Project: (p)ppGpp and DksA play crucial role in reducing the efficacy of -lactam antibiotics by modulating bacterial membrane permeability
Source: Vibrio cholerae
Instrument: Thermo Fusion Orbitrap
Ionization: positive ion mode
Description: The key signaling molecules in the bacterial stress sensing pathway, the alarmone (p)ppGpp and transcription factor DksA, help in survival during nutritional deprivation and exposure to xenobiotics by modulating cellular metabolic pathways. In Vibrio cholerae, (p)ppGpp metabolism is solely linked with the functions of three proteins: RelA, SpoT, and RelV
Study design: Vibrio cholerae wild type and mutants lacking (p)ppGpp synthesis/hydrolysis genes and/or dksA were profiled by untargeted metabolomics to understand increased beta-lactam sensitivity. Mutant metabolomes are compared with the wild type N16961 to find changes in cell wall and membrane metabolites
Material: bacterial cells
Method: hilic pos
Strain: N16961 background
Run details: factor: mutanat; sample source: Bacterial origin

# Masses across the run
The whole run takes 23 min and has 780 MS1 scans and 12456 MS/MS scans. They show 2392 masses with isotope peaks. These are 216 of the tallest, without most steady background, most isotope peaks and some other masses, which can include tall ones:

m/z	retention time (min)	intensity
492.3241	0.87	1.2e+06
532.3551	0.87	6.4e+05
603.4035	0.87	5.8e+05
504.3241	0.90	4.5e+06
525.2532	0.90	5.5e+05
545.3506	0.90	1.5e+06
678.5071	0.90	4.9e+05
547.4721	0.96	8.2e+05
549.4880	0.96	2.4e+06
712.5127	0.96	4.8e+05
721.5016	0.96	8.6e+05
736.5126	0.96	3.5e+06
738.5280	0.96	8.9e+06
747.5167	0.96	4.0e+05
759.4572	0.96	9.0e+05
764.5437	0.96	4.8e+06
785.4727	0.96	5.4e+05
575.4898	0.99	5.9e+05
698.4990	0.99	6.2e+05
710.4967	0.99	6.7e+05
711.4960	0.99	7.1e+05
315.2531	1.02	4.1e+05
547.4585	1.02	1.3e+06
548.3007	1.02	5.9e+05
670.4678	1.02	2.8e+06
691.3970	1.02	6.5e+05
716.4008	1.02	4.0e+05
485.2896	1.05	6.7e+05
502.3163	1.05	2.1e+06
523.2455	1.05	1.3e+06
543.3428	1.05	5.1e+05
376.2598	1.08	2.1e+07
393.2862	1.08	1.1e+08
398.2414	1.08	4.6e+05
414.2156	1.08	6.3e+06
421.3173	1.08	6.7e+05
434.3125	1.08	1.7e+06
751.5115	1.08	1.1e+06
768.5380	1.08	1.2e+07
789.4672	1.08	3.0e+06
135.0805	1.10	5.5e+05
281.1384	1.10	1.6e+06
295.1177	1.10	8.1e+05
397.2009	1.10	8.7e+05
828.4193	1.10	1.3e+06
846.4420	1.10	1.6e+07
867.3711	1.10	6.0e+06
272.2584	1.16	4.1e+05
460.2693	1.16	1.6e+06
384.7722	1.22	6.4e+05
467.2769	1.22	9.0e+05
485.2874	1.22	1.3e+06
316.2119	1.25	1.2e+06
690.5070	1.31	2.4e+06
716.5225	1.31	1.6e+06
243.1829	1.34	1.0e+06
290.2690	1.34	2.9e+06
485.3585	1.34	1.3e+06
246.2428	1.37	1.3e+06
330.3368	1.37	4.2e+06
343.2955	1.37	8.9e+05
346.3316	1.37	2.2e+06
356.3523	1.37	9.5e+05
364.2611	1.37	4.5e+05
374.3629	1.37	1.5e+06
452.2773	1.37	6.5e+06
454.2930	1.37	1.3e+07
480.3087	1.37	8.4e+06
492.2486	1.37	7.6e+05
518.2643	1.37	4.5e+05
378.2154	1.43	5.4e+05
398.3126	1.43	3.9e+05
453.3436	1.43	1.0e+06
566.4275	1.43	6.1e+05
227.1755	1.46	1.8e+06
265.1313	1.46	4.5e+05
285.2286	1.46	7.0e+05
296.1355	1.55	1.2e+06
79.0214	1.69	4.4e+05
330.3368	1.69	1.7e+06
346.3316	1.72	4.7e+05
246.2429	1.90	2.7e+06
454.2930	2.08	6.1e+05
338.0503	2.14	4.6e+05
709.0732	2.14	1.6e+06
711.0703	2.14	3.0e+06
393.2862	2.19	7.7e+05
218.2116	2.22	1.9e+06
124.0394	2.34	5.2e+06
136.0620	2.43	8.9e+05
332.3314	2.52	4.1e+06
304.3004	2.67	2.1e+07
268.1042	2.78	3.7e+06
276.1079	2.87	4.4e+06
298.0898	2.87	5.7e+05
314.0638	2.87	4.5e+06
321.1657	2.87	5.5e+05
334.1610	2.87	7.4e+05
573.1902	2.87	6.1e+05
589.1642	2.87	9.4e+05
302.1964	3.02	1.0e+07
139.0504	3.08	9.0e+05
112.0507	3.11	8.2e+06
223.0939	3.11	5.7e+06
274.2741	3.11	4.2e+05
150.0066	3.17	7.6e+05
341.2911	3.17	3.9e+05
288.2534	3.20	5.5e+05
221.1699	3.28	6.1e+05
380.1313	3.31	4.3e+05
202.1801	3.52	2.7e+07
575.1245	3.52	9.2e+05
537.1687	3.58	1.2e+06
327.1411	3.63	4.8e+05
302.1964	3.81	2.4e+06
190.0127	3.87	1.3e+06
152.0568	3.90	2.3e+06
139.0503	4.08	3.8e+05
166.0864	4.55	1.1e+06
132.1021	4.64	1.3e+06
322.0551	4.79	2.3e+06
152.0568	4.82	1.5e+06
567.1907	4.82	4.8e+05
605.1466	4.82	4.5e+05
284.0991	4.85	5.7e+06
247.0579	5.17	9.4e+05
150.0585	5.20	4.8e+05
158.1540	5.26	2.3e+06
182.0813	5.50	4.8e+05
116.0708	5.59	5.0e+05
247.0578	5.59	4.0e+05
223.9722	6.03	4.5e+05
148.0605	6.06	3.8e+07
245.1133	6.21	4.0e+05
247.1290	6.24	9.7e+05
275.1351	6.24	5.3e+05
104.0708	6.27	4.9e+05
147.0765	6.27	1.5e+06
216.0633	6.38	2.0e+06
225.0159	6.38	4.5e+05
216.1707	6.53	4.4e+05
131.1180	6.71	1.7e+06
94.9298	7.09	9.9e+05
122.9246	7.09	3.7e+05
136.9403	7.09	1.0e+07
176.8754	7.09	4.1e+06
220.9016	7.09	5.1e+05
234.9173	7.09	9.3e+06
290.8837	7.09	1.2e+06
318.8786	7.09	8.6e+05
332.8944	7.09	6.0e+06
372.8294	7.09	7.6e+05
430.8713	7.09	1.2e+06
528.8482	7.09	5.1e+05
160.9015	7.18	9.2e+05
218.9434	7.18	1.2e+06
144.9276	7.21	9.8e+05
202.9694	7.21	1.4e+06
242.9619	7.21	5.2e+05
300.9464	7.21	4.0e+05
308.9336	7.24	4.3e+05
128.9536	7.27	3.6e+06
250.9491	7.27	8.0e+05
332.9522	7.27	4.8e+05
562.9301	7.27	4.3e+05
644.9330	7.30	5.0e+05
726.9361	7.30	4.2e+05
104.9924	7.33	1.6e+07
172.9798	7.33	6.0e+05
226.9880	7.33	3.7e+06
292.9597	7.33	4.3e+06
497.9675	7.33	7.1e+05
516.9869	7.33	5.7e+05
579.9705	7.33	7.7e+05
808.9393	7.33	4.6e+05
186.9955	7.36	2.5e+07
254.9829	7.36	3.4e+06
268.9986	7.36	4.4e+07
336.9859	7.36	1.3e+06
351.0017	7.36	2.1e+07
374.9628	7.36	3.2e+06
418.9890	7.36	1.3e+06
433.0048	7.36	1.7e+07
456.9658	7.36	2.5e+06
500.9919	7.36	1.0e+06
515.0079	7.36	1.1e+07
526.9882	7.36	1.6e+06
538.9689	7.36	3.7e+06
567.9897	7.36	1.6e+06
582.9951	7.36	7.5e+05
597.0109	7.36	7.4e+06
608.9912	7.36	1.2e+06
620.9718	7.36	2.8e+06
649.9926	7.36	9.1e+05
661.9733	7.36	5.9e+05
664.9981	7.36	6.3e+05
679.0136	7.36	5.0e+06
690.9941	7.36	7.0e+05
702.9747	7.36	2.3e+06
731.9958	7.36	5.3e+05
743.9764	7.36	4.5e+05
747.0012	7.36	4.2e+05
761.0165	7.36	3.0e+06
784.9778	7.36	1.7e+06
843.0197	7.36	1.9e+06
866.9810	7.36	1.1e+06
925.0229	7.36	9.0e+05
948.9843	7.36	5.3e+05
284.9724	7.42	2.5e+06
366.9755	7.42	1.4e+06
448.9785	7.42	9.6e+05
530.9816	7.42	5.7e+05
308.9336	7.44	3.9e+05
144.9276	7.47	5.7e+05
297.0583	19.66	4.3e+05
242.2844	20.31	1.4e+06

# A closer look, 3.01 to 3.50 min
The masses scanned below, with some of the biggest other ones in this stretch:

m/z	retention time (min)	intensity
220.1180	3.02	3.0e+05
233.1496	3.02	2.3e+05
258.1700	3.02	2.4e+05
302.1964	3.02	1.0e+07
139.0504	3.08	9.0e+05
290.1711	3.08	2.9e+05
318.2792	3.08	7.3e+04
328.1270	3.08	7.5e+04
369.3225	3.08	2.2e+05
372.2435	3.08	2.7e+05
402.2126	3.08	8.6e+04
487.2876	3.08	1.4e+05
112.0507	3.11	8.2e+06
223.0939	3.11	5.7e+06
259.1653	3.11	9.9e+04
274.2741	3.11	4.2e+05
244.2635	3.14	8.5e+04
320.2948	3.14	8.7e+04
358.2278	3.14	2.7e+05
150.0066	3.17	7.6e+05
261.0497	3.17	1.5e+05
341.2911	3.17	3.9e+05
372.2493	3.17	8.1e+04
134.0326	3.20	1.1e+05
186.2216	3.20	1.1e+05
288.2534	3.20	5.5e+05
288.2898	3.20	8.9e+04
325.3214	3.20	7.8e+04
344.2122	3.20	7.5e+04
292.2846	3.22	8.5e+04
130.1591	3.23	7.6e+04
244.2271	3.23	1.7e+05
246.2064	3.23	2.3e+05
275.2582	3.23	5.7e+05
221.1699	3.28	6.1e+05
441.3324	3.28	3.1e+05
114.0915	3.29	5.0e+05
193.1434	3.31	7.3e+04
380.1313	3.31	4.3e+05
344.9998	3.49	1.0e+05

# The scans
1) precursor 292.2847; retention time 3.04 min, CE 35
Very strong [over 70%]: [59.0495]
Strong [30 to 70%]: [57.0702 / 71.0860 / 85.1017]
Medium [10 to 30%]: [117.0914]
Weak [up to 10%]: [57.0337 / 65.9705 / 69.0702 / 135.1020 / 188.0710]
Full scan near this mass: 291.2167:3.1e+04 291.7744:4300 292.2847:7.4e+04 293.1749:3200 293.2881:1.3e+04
C16H38NO3+; most likely C16H34O3 as [M+NH4]+. No structure assigned.
Annotated peaks:
135.1020 C6H15O3+
117.0914 C6H13O2+
85.1017 C6H13+
71.0860 C5H11+
69.0702 C5H9+
59.0495 C3H7O+
57.0702 C4H9+

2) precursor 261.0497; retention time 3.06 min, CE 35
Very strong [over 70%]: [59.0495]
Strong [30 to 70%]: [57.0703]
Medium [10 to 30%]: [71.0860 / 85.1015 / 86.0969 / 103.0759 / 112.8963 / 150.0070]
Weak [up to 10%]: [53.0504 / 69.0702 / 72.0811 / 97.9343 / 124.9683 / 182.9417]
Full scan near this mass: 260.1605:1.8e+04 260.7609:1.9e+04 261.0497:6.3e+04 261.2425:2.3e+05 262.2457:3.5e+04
Composition C8H10KN6O2+; not identified further. Another ion of the same compound would help confirm this.
Annotated peaks:
150.0070 C4H5KN3O+
59.0495 C3H7O+
57.0703 C4H9+

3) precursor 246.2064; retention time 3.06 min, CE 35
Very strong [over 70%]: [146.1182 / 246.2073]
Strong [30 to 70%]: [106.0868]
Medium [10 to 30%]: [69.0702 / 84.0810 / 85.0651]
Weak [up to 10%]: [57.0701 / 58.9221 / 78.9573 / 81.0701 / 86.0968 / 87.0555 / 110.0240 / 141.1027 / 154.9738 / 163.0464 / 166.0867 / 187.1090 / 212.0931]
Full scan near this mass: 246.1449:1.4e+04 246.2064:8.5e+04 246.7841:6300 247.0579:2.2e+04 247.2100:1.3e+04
C13H28NO3+; most likely C13H27NO3 as [M+H]+. No structure assigned.
Annotated peaks:
246.2073 C13H28NO3+ (precursor)
146.1182 C7H16NO2+
106.0868 C4H12NO2+
86.0968 C5H12N+
85.0651 C5H9O+
84.0810 C5H10N+
81.0701 C6H9+
69.0702 C5H9+
57.0701 C4H9+
Structure candidates for C13H27NO3 [M+H]+, most likely first:
CC1(C)CC(O)CC(C)(C)N1CCOCCO (in silico), p=0.17
CC(C)(O)CON1C(C)(C)CC(O)CC1(C)C, p=0.09
none of these, p=0.74

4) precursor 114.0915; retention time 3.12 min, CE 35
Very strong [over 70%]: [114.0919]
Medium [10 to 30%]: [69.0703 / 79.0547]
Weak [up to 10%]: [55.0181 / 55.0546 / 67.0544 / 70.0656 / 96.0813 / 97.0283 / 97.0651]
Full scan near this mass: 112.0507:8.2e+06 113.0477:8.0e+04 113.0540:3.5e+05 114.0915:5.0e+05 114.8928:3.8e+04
Composition C6H12NO+; not identified further.
Annotated peaks:
114.0919 C6H12NO+ (precursor)
97.0651 C6H9O+ (loss of NH3)
96.0813 C6H10N+ (loss of H2O)
79.0547 C6H7+ (loss of H2O + NH3)
70.0656 C4H8N+ (loss of C2H4O)
69.0703 C5H9+ (loss of CH3NO)
67.0544 C5H7+ (loss of CH5NO)
55.0546 C4H7+ (loss of C2H5NO)
55.0181 C3H3O+ (loss of C3H9N)

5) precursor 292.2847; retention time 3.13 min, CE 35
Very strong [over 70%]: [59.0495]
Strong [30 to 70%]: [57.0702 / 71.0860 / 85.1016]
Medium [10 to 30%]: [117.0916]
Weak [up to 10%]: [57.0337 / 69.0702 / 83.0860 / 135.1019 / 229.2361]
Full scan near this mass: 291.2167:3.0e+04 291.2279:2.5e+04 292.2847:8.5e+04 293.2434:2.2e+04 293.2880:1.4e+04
C16H38NO3+; most likely C16H34O3 as [M+NH4]+. No structure assigned.
Annotated peaks:
135.1019 C6H15O3+
117.0916 C6H13O2+
85.1016 C6H13+
71.0860 C5H11+
59.0495 C3H7O+
57.0702 C4H9+
57.0337 C3H5O+

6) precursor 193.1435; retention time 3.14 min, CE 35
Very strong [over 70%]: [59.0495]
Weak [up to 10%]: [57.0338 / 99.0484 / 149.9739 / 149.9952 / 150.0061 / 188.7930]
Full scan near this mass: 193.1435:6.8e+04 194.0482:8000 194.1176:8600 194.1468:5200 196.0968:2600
C9H21O4+; most likely C9H20O4 as [M+H]+. No structure assigned. Class: Organooxygen compounds.
Annotated peaks:
59.0495 C3H7O+
57.0338 C3H5O+
Structure candidates for C9H20O4 [M+H]+, most likely first:
2-[2-(2-hydroxypropoxy)propoxy]propan-1-ol, CC(O)COC(C)COC(C)CO, p=0.06
1-[2-(2-hydroxypropoxy)propoxy]propan-2-ol, CC(O)COCC(C)OCC(C)O, p=0.06
none of these, p=0.88

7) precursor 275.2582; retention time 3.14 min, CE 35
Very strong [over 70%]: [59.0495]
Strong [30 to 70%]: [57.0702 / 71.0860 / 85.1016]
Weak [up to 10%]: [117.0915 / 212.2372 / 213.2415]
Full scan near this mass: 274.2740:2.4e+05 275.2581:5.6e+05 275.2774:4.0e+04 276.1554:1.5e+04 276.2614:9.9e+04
C16H35O3+; most likely C16H34O3 as [M+H]+. No structure assigned.
Annotated peaks:
117.0915 C6H13O2+
85.1016 C6H13+
71.0860 C5H11+
59.0495 C3H7O+
57.0702 C4H9+
Structure candidates for C16H34O3 [M+H]+, most likely first:
1-(1-decoxypropan-2-yloxy)propan-2-ol, CCCCCCCCCCOCC(C)OCC(C)O, p=0.11
CC(C)CCCC(C)CCOCC(C)OCC(C)O (in silico), p=0.08
none of these, p=0.81

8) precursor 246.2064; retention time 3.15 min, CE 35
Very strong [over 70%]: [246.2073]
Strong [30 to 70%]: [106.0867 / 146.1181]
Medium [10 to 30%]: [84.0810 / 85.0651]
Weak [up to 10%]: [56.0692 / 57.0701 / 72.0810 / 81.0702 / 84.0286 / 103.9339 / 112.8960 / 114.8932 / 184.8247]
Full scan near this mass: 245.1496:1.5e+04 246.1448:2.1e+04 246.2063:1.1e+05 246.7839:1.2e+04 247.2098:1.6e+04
C13H28NO3+; most likely C13H27NO3 as [M+H]+. No structure assigned.
Annotated peaks:
246.2073 C13H28NO3+ (precursor)
146.1181 C7H16NO2+
106.0867 C4H12NO2+
85.0651 C5H9O+
84.0810 C5H10N+
81.0702 C6H9+
72.0810 C4H10N+
57.0701 C4H9+
Structure candidates for C13H27NO3 [M+H]+, most likely first:
CC1(C)CC(O)CC(C)(C)N1CCOCCO (in silico), p=0.17
CC(C)(O)CON1C(C)(C)CC(O)CC1(C)C, p=0.09
none of these, p=0.74

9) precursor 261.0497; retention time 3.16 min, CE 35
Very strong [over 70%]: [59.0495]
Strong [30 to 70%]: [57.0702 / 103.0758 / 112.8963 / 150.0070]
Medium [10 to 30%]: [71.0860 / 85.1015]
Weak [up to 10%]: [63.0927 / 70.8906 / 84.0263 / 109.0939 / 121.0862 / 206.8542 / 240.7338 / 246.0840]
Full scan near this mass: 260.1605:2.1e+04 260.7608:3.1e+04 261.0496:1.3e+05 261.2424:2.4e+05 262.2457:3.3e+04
Composition C8H10KN6O2+; not identified further. Another ion of the same compound would help confirm this.
Annotated peaks:
150.0070 C4H5KN3O+
59.0495 C3H7O+
57.0702 C4H9+

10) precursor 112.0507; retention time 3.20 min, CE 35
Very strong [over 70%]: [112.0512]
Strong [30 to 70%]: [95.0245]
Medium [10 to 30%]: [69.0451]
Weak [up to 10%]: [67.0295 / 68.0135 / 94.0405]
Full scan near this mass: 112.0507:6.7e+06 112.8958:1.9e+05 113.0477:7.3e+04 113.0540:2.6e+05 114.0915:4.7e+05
Putatively Cytosine (C4H5N3O, [M+H]+): c1(O)nccc(=N)[nH]1.
Annotated peaks:
112.0512 C4H6N3O+ (precursor)
95.0245 C4H3N2O+ (loss of NH3)
94.0405 C4H4N3+ (loss of H2O)
69.0451 C3H5N2+ (loss of HNCO)
68.0135 C3H2NO+ (loss of CH4N2)
67.0295 C3H3N2+ (loss of CH3NO)

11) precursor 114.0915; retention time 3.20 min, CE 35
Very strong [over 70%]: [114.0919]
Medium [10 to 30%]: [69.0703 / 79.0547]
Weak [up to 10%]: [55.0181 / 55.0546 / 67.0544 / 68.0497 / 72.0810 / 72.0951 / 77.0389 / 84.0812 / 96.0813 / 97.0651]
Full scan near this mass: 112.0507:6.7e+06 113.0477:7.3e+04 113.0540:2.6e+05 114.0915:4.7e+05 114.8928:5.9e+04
Composition C6H12NO+; not identified further.
Annotated peaks:
114.0919 C6H12NO+ (precursor)
97.0651 C6H9O+ (loss of NH3)
96.0813 C6H10N+ (loss of H2O)
84.0812 C5H10N+ (loss of CH2O)
79.0547 C6H7+ (loss of H2O + NH3)
72.0810 C4H10N+ (loss of C2H2O)
69.0703 C5H9+ (loss of CH3NO)
68.0497 C4H6N+ (loss of C2H6O)
67.0544 C5H7+ (loss of CH5NO)
55.0546 C4H7+ (loss of C2H5NO)
55.0181 C3H3O+ (loss of C3H9N)

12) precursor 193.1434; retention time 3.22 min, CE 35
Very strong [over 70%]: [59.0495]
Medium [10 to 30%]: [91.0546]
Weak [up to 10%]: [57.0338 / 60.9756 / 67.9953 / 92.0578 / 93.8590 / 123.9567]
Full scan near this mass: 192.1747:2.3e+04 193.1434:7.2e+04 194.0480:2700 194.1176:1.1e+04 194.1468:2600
C9H21O4+; most likely C9H20O4 as [M+H]+. No structure assigned. Class: Organooxygen compounds.
Annotated peaks:
91.0546 C7H7+
59.0495 C3H7O+
57.0338 C3H5O+
Structure candidates for C9H20O4 [M+H]+, most likely first:
2-[2-(2-hydroxypropoxy)propoxy]propan-1-ol, CC(O)COC(C)COC(C)CO, p=0.19
1-[2-(2-hydroxypropoxy)propoxy]propan-2-ol, CC(O)COCC(C)OCC(C)O, p=0.10
3-[3-(3-hydroxypropoxy)propoxy]propan-1-ol, OCCCOCCCOCCCO, p=0.07
none of these, p=0.64

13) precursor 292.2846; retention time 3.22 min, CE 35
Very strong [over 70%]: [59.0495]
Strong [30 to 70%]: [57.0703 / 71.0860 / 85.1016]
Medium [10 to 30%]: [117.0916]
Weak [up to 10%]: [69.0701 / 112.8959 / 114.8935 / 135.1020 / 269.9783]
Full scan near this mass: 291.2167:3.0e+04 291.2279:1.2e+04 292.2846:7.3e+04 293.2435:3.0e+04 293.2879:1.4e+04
C16H38NO3+; most likely C16H34O3 as [M+NH4]+. No structure assigned.
Annotated peaks:
135.1020 C6H15O3+
117.0916 C6H13O2+
85.1016 C6H13+
71.0860 C5H11+
69.0701 C5H9+
59.0495 C3H7O+
57.0703 C4H9+

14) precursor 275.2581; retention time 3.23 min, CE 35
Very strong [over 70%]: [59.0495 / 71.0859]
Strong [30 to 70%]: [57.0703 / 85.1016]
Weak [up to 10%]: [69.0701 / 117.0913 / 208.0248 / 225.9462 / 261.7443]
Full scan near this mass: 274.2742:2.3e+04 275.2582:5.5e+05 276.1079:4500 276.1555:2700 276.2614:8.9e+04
C16H35O3+; most likely C16H34O3 as [M+H]+. No structure assigned.
Annotated peaks:
117.0913 C6H13O2+
85.1016 C6H13+
71.0859 C5H11+
69.0701 C5H9+
59.0495 C3H7O+
57.0703 C4H9+
Structure candidates for C16H34O3 [M+H]+, most likely first:
1-(1-decoxypropan-2-yloxy)propan-2-ol, CCCCCCCCCCOCC(C)OCC(C)O, p=0.11
CC(C)CCCC(C)CCOCC(C)OCC(C)O (in silico), p=0.08
none of these, p=0.81

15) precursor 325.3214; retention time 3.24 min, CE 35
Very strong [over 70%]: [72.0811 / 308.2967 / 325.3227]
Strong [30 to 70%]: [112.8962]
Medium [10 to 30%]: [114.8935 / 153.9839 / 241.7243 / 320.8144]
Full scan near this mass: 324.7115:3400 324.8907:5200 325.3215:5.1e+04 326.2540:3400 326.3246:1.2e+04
Ion formula probably C20H41N2O+.
Annotated peaks:
325.3227 C20H41N2O+ (precursor)
308.2967 C20H38NO+ (loss of NH3)
72.0811 C4H10N+

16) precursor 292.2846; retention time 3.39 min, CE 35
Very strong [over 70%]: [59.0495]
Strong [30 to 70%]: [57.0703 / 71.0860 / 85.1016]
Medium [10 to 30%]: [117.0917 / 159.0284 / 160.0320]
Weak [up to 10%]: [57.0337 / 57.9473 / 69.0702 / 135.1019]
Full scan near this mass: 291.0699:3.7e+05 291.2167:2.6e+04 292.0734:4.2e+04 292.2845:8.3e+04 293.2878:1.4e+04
C16H38NO3+; most likely C16H34O3 as [M+NH4]+. No structure assigned.
Annotated peaks:
135.1019 C6H15O3+
117.0917 C6H13O2+
85.1016 C6H13+
71.0860 C5H11+
59.0495 C3H7O+
57.0703 C4H9+
57.0337 C3H5O+

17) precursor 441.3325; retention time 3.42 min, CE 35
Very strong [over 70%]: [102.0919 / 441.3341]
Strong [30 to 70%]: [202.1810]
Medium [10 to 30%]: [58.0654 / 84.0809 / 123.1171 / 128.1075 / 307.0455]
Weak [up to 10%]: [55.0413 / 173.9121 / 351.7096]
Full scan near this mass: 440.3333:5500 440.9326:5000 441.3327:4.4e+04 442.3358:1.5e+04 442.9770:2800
Ion formula probably C24H45N2O5+.
Annotated peaks:
441.3341 C24H45N2O5+ (precursor)
202.1810 C11H24NO2+
128.1075 C7H14NO+
123.1171 C9H15+
102.0919 C5H12NO+
84.0809 C5H10N+
58.0654 C3H8N+

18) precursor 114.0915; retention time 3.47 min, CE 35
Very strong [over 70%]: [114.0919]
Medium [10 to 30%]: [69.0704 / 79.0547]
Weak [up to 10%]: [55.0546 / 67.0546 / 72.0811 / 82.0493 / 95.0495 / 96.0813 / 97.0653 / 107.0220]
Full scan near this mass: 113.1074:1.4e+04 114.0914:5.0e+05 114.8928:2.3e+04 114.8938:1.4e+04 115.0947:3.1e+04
Composition C6H12NO+; not identified further.
Annotated peaks:
114.0919 C6H12NO+ (precursor)
97.0653 C6H9O+ (loss of NH3)
96.0813 C6H10N+ (loss of H2O)
79.0547 C6H7+ (loss of H2O + NH3)
72.0811 C4H10N+ (loss of C2H2O)
69.0704 C5H9+ (loss of CH3NO)
67.0546 C5H7+ (loss of CH5NO)
55.0546 C4H7+ (loss of C2H5NO)

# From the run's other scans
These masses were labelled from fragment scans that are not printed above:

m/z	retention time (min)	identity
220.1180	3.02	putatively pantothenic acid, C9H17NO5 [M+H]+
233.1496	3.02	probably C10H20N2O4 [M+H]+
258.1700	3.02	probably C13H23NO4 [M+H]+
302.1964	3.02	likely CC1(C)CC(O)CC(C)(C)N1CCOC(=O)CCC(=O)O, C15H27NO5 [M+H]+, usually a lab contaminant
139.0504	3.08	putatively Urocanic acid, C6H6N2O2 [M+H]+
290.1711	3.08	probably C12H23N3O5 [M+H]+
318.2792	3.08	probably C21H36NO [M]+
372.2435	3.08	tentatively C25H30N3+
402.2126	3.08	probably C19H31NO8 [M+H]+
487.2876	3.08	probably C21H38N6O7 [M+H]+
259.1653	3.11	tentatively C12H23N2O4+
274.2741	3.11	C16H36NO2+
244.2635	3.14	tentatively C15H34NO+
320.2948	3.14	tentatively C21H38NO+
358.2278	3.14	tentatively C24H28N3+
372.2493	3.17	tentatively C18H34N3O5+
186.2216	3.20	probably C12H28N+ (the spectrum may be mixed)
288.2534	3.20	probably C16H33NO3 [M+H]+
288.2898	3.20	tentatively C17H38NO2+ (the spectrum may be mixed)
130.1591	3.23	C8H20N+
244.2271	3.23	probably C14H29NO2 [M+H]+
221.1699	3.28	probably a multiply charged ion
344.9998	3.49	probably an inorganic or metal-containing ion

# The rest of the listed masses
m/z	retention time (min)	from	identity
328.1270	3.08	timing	probably [M+K]+ of the molecule that gives 290.1711 (C12H23N3O5)
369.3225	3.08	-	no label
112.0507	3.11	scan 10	putatively Cytosine, C4H5N3O [M+H]+
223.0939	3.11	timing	probably [2M+H]+ of the molecule that gives 112.0507 (putatively Cytosine)
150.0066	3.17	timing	probably [M+K]+ of the molecule that gives 112.0507 (putatively Cytosine)
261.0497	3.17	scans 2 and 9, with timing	probably [2M+K]+ of the molecule that gives 112.0507 (putatively Cytosine)
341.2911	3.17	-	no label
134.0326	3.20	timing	probably [M+Na]+ of the molecule that gives 112.0507 (putatively Cytosine)
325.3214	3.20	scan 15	tentatively C20H41N2O+
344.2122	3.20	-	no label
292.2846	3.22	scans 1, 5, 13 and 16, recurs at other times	probably C16H34O3 [M+NH4]+ (perhaps background, or a peak's tail)
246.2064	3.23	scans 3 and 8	probably C13H27NO3 [M+H]+
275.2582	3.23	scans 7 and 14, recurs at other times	probably C16H34O3 [M+H]+ (perhaps background, or a peak's tail)
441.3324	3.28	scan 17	tentatively C24H45N2O5+
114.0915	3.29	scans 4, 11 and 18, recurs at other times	C6H12NO+ (perhaps background, or a peak's tail)
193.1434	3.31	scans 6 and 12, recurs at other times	probably C9H20O4 [M+H]+ (perhaps background, or a peak's tail)
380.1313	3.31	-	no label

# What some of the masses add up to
- At 3.08 min, 2 masses probably come from one molecule, C12H23N3O5: 290.1711 [M+H]+ and 328.1270 [M+K]+.
- At 3.11 min, 5 masses probably come from one molecule, putatively Cytosine (C4H5N3O): 112.0507 [M+H]+, 134.0326 [M+Na]+, 150.0066 [M+K]+, 223.0939 [2M+H]+ and 261.0497 [2M+K]+.